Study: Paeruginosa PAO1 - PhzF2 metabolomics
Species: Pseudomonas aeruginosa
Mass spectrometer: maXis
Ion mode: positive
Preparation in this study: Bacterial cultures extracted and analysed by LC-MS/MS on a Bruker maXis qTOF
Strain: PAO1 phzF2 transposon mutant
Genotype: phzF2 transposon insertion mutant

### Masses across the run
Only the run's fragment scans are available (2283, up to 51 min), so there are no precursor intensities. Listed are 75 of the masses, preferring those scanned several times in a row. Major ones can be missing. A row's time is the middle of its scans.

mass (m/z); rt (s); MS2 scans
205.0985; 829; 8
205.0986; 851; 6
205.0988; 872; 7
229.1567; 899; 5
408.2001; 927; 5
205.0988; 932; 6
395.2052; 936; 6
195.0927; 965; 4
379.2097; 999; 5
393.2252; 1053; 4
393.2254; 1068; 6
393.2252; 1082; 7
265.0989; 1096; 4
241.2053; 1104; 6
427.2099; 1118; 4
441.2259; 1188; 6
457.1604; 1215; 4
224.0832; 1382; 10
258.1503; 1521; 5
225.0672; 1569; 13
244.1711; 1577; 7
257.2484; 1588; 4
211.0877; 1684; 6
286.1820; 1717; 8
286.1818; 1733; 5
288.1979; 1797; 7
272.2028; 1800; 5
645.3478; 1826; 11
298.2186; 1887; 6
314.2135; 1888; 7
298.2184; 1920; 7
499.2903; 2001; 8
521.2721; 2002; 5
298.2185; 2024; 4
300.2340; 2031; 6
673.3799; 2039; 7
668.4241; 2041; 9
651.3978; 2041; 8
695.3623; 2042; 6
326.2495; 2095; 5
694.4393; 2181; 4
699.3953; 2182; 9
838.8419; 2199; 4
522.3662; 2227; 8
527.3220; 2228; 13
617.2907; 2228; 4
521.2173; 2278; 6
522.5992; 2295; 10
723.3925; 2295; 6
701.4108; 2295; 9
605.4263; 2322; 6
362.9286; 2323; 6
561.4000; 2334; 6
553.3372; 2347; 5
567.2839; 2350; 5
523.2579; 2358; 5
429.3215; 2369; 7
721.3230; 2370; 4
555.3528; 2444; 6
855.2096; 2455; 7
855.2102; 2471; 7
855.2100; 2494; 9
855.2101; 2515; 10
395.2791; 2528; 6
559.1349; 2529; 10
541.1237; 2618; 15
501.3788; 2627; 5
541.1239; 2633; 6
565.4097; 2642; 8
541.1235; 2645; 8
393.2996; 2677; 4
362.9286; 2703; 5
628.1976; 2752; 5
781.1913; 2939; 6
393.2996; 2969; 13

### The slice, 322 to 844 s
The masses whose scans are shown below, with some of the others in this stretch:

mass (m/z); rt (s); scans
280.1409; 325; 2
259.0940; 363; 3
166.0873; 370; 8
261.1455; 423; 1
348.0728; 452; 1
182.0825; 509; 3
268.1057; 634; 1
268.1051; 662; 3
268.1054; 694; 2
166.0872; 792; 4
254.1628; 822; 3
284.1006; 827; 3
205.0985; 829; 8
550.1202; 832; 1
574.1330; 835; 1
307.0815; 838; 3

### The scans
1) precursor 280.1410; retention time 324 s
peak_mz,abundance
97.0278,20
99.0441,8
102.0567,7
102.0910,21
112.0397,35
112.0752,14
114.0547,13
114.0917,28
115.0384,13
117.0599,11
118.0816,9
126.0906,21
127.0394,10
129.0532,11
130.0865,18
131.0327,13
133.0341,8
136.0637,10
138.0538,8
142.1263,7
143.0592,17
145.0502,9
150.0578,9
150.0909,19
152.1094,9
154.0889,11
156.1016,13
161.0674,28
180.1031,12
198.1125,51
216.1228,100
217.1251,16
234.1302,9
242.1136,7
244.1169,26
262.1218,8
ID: C11H22NO7+; most likely C11H21NO7 as [M+H]+. No structure assigned.
Possible structures for C11H21NO7 [M+H]+ (probability):
- CC(C)C(NCC(=O)C(O)C(O)C(O)CO)C(=O)O, p=0.22
- N-(1-Deoxy-1-fructosyl)valine, CC(C)C(NCC1(O)OC(CO)C(O)C1O)C(=O)O, p=0.20
- N-(1-deoxy-fructopyranos-1-yl)-valine betaine, CC(C)C(NCC1(O)OCC(O)C(O)C1O)C(=O)O, p=0.19
- CC(C)C(NC(C=O)C(O)C(O)C(O)CO)C(=O)O, p=0.08
- none of these, p=0.31
Assigned peaks:
- 97.0278: C5H5O2+
- 99.0441: C5H7O2+
- 102.0910: C5H12NO+
- 112.0397: C5H6NO2+
- 112.0752: C6H10NO+
- 114.0547: C5H8NO2+
- 114.0917: C6H12NO+
- 115.0384: C5H7O3+
- 126.0906: C7H12NO+
- 127.0394: C6H7O3+
- 130.0865: C6H12NO2+
- 145.0502: C6H9O4+
- 150.0909: C9H12NO+
- 156.1016: C8H14NO2+
- 198.1125: C10H16NO3+
- 216.1228: C10H18NO4+ (loss of CH2O2 + H2O)
- 244.1169: C11H18NO5+ (loss of 2 H2O)

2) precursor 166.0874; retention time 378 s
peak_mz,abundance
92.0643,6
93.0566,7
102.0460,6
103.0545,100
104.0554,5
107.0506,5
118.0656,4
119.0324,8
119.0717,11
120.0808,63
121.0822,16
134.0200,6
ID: C9H12NO2+; most likely C9H11NO2 as [M+H]+. No structure assigned.
Possible structures for C9H11NO2 [M+H]+ (probability):
- Phenylalanine, NC(Cc1ccccc1)C(=O)O, p=0.49
- none of these, p=0.51
Assigned peaks:
- 103.0545: C8H7+ (loss of CH5NO2)
- 118.0656: C8H8N+ (loss of CH4O2)
- 120.0808: C8H10N+ (loss of CH2O2)

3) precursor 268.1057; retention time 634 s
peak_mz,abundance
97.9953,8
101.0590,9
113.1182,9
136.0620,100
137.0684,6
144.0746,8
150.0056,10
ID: C10H14N5O4+; most likely C10H13N5O4 as [M+H]+. No structure assigned. Likely class: Purine nucleosides.
Possible structures for C10H13N5O4 [M+H]+ (probability):
- Adenosine, Nc1ncnc2c1ncn2C1OC(CO)C(O)C1O, p=0.46
- 2-(hydroxymethyl)-5-(2-imino-1H-purin-9-yl)oxolane-3,4-diol, N=c1nc2c(c[nH]1)ncn2C1OC(CO)C(O)C1O, p=0.03
- none of these, p=0.51
Assigned peaks:
- 101.0590: C5H9O2+
- 136.0620: C5H6N5+

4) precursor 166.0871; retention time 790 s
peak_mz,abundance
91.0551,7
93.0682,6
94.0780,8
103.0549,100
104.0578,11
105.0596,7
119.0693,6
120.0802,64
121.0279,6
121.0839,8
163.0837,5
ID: C9H12NO2+; most likely C9H11NO2 as [M+H]+. No structure assigned.
Possible structures for C9H11NO2 [M+H]+ (probability):
- Phenylalanine, NC(Cc1ccccc1)C(=O)O, p=0.33
- none of these, p=0.67
Assigned peaks:
- 91.0551: C7H7+ (loss of C2H5NO2)
- 103.0549: C8H7+ (loss of CH5NO2)
- 120.0802: C8H10N+ (loss of CH2O2)
- 121.0279: C7H5O2+ (loss of C2H7N)

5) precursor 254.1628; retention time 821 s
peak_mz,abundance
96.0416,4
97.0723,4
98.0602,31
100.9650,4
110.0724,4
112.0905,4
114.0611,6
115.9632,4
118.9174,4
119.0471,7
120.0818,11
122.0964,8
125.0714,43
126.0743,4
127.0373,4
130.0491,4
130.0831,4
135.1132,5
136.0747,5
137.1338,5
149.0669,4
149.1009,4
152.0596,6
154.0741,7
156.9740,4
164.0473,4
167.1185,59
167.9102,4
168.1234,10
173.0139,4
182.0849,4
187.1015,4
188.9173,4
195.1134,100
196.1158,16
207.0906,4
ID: C11H20N5O2+; most likely C11H19N5O2 as [M+H]+. No structure assigned.
Possible structures for C11H19N5O2 [M+H]+ (probability):
- Verpacamide A, NC(N)=NCCCC1NC(=O)C2CCCN2C1=O, p=0.54
- none of these, p=0.46
Assigned peaks:
- 98.0602: C5H8NO+
- 120.0818: C8H10N+
- 122.0964: C8H12N+
- 125.0714: C6H9N2O+
- 135.1132: C5H15N2O2+
- 167.1185: C9H15N2O+ (loss of C2H5N3O)
- 195.1134: C10H15N2O2+ (loss of CH5N3)

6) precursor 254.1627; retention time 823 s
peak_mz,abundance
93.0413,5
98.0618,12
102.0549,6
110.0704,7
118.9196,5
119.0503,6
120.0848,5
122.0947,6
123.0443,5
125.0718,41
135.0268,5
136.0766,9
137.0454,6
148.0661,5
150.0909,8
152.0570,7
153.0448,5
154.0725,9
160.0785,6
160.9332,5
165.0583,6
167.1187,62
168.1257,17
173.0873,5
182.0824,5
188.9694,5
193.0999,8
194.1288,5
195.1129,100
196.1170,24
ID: C11H20N5O2+; most likely C11H19N5O2 as [M+H]+. No structure assigned. Likely class: Carboxylic acids and derivatives.
Possible structures for C11H19N5O2 [M+H]+ (probability):
- Verpacamide A, NC(N)=NCCCC1NC(=O)C2CCCN2C1=O, p=0.54
- none of these, p=0.46
Assigned peaks:
- 102.0549: C4H8NO2+
- 110.0704: C5H8N3+
- 123.0443: C7H7O2+
- 125.0718: C6H9N2O+
- 136.0766: C8H10NO+
- 137.0454: C5H5N4O+
- 150.0909: C9H12NO+
- 152.0570: C5H6N5O+
- 154.0725: C5H8N5O+
- 167.1187: C9H15N2O+ (loss of C2H5N3O)
- 194.1288: C10H16N3O+ (loss of CH4N2O)
- 195.1129: C10H15N2O2+ (loss of CH5N3)

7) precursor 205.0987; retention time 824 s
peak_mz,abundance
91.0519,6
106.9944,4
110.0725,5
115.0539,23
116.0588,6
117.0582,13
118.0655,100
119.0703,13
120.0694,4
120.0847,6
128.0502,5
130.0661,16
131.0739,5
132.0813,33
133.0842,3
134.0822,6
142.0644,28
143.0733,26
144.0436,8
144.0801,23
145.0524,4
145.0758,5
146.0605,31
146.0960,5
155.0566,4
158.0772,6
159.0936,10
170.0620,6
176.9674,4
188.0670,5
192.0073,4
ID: Putatively Tryptophan (C11H12N2O2, [M+H]+): NC(Cc1c[nH]c2ccccc12)C(=O)O.
Assigned peaks:
- 115.0539: C9H7+ (loss of C2H6N2O2)
- 117.0582: C8H7N+•
- 118.0655: C8H8N+ (*c1c[nH]c2ccccc12)
- 128.0502: C9H6N+ (loss of C2H7NO2)
- 130.0661: C9H8N+ indolylmethyl (quinolinium)
- 132.0813: C9H10N+ (*Cc1c[nH]c2ccccc12)
- 142.0644: C10H8N+ (loss of CH5NO2)
- 143.0733: C10H9N+•
- 144.0801: C10H10N+ (loss of CH3NO2)
- 146.0605: C9H8NO+ (loss of C2H5NO)

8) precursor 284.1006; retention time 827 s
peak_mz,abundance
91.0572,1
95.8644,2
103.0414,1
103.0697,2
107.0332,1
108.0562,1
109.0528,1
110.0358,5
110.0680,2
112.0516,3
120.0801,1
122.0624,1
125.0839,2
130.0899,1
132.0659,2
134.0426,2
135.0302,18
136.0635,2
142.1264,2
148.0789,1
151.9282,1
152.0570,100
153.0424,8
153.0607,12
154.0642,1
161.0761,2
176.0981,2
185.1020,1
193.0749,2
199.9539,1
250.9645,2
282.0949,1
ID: C10H14N5O5+; most likely C10H13N5O5 as [M+H]+. No structure assigned. Likely class: Purine nucleosides.
Possible structures for C10H13N5O5 [M+H]+ (probability):
- Guanosine, Nc1nc2c(ncn2C2OC(CO)C(O)C2O)c(=O)[nH]1, p=0.25
- none of these, p=0.75
Assigned peaks:
- 110.0358: C4H4N3O+
- 135.0302: C5H3N4O+
- 152.0570: C5H6N5O+

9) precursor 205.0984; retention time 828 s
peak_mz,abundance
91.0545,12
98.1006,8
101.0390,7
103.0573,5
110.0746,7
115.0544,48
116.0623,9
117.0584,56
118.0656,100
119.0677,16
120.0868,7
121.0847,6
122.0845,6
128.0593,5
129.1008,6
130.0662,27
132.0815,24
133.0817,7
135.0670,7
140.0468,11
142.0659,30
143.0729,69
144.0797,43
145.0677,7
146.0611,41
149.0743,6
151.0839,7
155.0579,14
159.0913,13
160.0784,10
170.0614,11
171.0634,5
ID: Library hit: Tryptophan; C11H12N2O2; [M+H]+; NC(Cc1c[nH]c2ccccc12)C(=O)O.
Assigned peaks:
- 91.0545: C7H7+
- 115.0544: C9H7+ (loss of C2H6N2O2)
- 118.0656: C8H8N+ (*c1c[nH]c2ccccc12)
- 130.0662: C9H8N+ indolylmethyl (quinolinium)
- 132.0815: C9H10N+ (*Cc1c[nH]c2ccccc12)
- 142.0659: C10H8N+ (loss of CH5NO2)
- 143.0729: C10H9N+•
- 146.0611: C9H8NO+ (loss of C2H5NO)
- 159.0913: C10H11N2+ tryptophan immonium

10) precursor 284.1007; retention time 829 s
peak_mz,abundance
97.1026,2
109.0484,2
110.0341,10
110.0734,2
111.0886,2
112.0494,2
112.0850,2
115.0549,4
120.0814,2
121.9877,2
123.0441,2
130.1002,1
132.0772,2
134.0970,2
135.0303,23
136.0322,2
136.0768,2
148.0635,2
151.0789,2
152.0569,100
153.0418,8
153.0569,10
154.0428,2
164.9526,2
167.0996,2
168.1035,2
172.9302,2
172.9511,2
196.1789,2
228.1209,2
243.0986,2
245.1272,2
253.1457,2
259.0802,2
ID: C10H14N5O5+; most likely C10H13N5O5 as [M+H]+. No structure assigned. Likely class: Purine nucleosides.
Possible structures for C10H13N5O5 [M+H]+ (probability):
- Guanosine, Nc1nc2c(ncn2C2OC(CO)C(O)C2O)c(=O)[nH]1, p=0.25
- none of these, p=0.75
Assigned peaks:
- 110.0341: C4H4N3O+
- 135.0303: C5H3N4O+
- 152.0569: C5H6N5O+

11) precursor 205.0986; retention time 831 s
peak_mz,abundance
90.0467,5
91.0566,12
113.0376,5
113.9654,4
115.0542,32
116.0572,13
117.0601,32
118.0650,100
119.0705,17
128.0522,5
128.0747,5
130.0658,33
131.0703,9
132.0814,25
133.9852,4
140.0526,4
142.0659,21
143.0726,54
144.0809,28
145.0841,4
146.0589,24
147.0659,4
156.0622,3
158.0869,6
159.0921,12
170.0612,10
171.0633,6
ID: Level 2: Tryptophan | C11H12N2O2 | [M+H]+ | OC(=O)C(N)Cc1c[nH]c2ccccc12.
Assigned peaks:
- 115.0542: C9H7+ (loss of C2H6N2O2)
- 118.0650: C8H8N+ (*c1c[nH]c2ccccc12)
- 130.0658: C9H8N+ indolylmethyl (quinolinium)
- 132.0814: C9H10N+ (*Cc1c[nH]c2ccccc12)
- 142.0659: C10H8N+ (loss of CH5NO2)
- 143.0726: C10H9N+•
- 144.0809: C10H10N+ (loss of CH3NO2)
- 159.0921: C10H11N2+ tryptophan immonium

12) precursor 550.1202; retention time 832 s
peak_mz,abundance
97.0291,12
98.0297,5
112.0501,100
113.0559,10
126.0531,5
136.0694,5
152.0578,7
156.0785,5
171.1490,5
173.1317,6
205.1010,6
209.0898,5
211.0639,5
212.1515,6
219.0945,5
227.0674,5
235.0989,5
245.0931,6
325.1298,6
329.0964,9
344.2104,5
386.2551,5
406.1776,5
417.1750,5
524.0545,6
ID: Ion formula probably C18H25N5O13P+. This scan alone may not settle the call.
Possible structures for C18H24N5O13P [M+H]+ (probability):
- Nc1ccn(C2OC(CO)C(OP(=O)(O)OCC3OC(n4ccc(=O)[nH]c4=O)C(O)C3O)C2O)c(=O)n1, p=0.23
- Nc1ccn(C2OC(COP(=O)(O)OC3C(CO)OC(n4ccc(=O)[nH]c4=O)C3O)C(O)C2O)c(=O)n1, p=0.16
- Nc1ccn(C2OC(COP(=O)(O)OC3C(O)C(CO)OC3n3ccc(=O)[nH]c3=O)C(O)C2O)c(=O)n1, p=0.03
- none of these, p=0.58
Assigned peaks:
- 97.0291: C5H5O2+
- 112.0501: C4H6N3O+
- 156.0785: C4H15NO3P+
- 171.1490: C9H19N2O+
- 173.1317: C13H17+

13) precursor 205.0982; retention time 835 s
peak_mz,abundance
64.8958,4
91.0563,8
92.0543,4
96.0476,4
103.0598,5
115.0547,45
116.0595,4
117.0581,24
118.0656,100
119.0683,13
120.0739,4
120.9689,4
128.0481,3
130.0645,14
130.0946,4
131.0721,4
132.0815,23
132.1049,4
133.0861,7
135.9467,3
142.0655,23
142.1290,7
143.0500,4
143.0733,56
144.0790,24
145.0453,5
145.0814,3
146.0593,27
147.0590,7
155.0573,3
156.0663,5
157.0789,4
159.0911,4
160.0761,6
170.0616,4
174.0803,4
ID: Neutral formula C11H12N2O2 ([M+H]+); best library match Tryptophan, SMILES NC(Cc1c[nH]c2ccccc12)C(=O)O. A positional isomer or stereoisomer could give the same spectrum. Class: Indoles and derivatives.
Assigned peaks:
- 115.0547: C9H7+ (loss of C2H6N2O2)
- 117.0581: C8H7N+•
- 118.0656: C8H8N+ (*c1c[nH]c2ccccc12)
- 130.0645: C9H8N+ indolylmethyl (quinolinium)
- 132.0815: C9H10N+ (*Cc1c[nH]c2ccccc12)
- 142.0655: C10H8N+ (loss of CH5NO2)
- 143.0733: C10H9N+•
- 146.0593: C9H8NO+ (loss of C2H5NO)
- 159.0911: C10H11N2+ tryptophan immonium

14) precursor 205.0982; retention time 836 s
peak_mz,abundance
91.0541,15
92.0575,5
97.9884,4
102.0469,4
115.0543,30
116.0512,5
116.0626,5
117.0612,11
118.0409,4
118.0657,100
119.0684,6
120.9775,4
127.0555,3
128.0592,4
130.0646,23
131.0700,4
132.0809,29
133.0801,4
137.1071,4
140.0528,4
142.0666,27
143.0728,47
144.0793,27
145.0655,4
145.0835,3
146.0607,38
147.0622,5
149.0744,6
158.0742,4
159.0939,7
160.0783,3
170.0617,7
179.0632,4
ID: C11H12N2O2, seen as [M+H]+. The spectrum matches Tryptophan, NC(Cc1c[nH]c2ccccc12)C(=O)O (MSI level 2). Regioisomers cannot be ruled out by MS2.
Assigned peaks:
- 91.0541: C7H7+
- 115.0543: C9H7+ (loss of C2H6N2O2)
- 118.0657: C8H8N+ (*c1c[nH]c2ccccc12)
- 130.0646: C9H8N+ indolylmethyl (quinolinium)
- 132.0809: C9H10N+ (*Cc1c[nH]c2ccccc12)
- 143.0728: C10H9N+•
- 145.0655: C10H9O+ (loss of CH4N2O)
- 146.0607: C9H8NO+ (loss of C2H5NO)

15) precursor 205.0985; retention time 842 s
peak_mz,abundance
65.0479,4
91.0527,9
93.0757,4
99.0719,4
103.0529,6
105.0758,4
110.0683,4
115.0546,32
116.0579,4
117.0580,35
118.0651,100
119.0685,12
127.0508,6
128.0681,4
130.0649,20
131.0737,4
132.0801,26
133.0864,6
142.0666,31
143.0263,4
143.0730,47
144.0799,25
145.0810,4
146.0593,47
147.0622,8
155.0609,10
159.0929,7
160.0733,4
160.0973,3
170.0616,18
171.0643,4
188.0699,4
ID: Level 2: Tryptophan | C11H12N2O2 | [M+H]+ | NC(Cc1c[nH]c2ccccc12)C(=O)O Stereochemistry is not determined. Belongs to Organoheterocyclic compounds / Indoles and derivatives.
Assigned peaks:
- 115.0546: C9H7+ (loss of C2H6N2O2)
- 117.0580: C8H7N+•
- 118.0651: C8H8N+ (*c1c[nH]c2ccccc12)
- 127.0508: C5H7N2O2+ (loss of C6H6)
- 130.0649: C9H8N+ indolylmethyl (quinolinium)
- 132.0801: C9H10N+ (*Cc1c[nH]c2ccccc12)
- 143.0730: C10H9N+•
- 144.0799: C10H10N+ (loss of CH3NO2)
- 146.0593: C9H8NO+ (loss of C2H5NO)
- 155.0609: C10H7N2+

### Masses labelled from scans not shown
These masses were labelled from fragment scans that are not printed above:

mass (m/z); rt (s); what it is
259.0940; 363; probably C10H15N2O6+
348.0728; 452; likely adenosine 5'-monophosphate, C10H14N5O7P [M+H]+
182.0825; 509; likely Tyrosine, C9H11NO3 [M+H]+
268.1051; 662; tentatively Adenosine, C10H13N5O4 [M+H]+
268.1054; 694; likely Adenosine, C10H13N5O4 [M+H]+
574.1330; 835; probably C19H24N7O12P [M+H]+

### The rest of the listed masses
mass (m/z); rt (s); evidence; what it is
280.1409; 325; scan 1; probably C11H21NO7 [M+H]+
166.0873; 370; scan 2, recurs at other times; probably C9H11NO2 [M+H]+ (perhaps background, or a peak's tail)
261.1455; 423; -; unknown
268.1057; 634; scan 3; probably C10H13N5O4 [M+H]+
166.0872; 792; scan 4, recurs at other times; probably C9H11NO2 [M+H]+ (perhaps background, or a peak's tail)
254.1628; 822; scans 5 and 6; probably C11H19N5O2 [M+H]+
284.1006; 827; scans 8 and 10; probably C10H13N5O5 [M+H]+
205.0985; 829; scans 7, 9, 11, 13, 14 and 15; putatively Tryptophan, C11H12N2O2 [M+H]+
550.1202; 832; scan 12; tentatively C18H25N5O13P+
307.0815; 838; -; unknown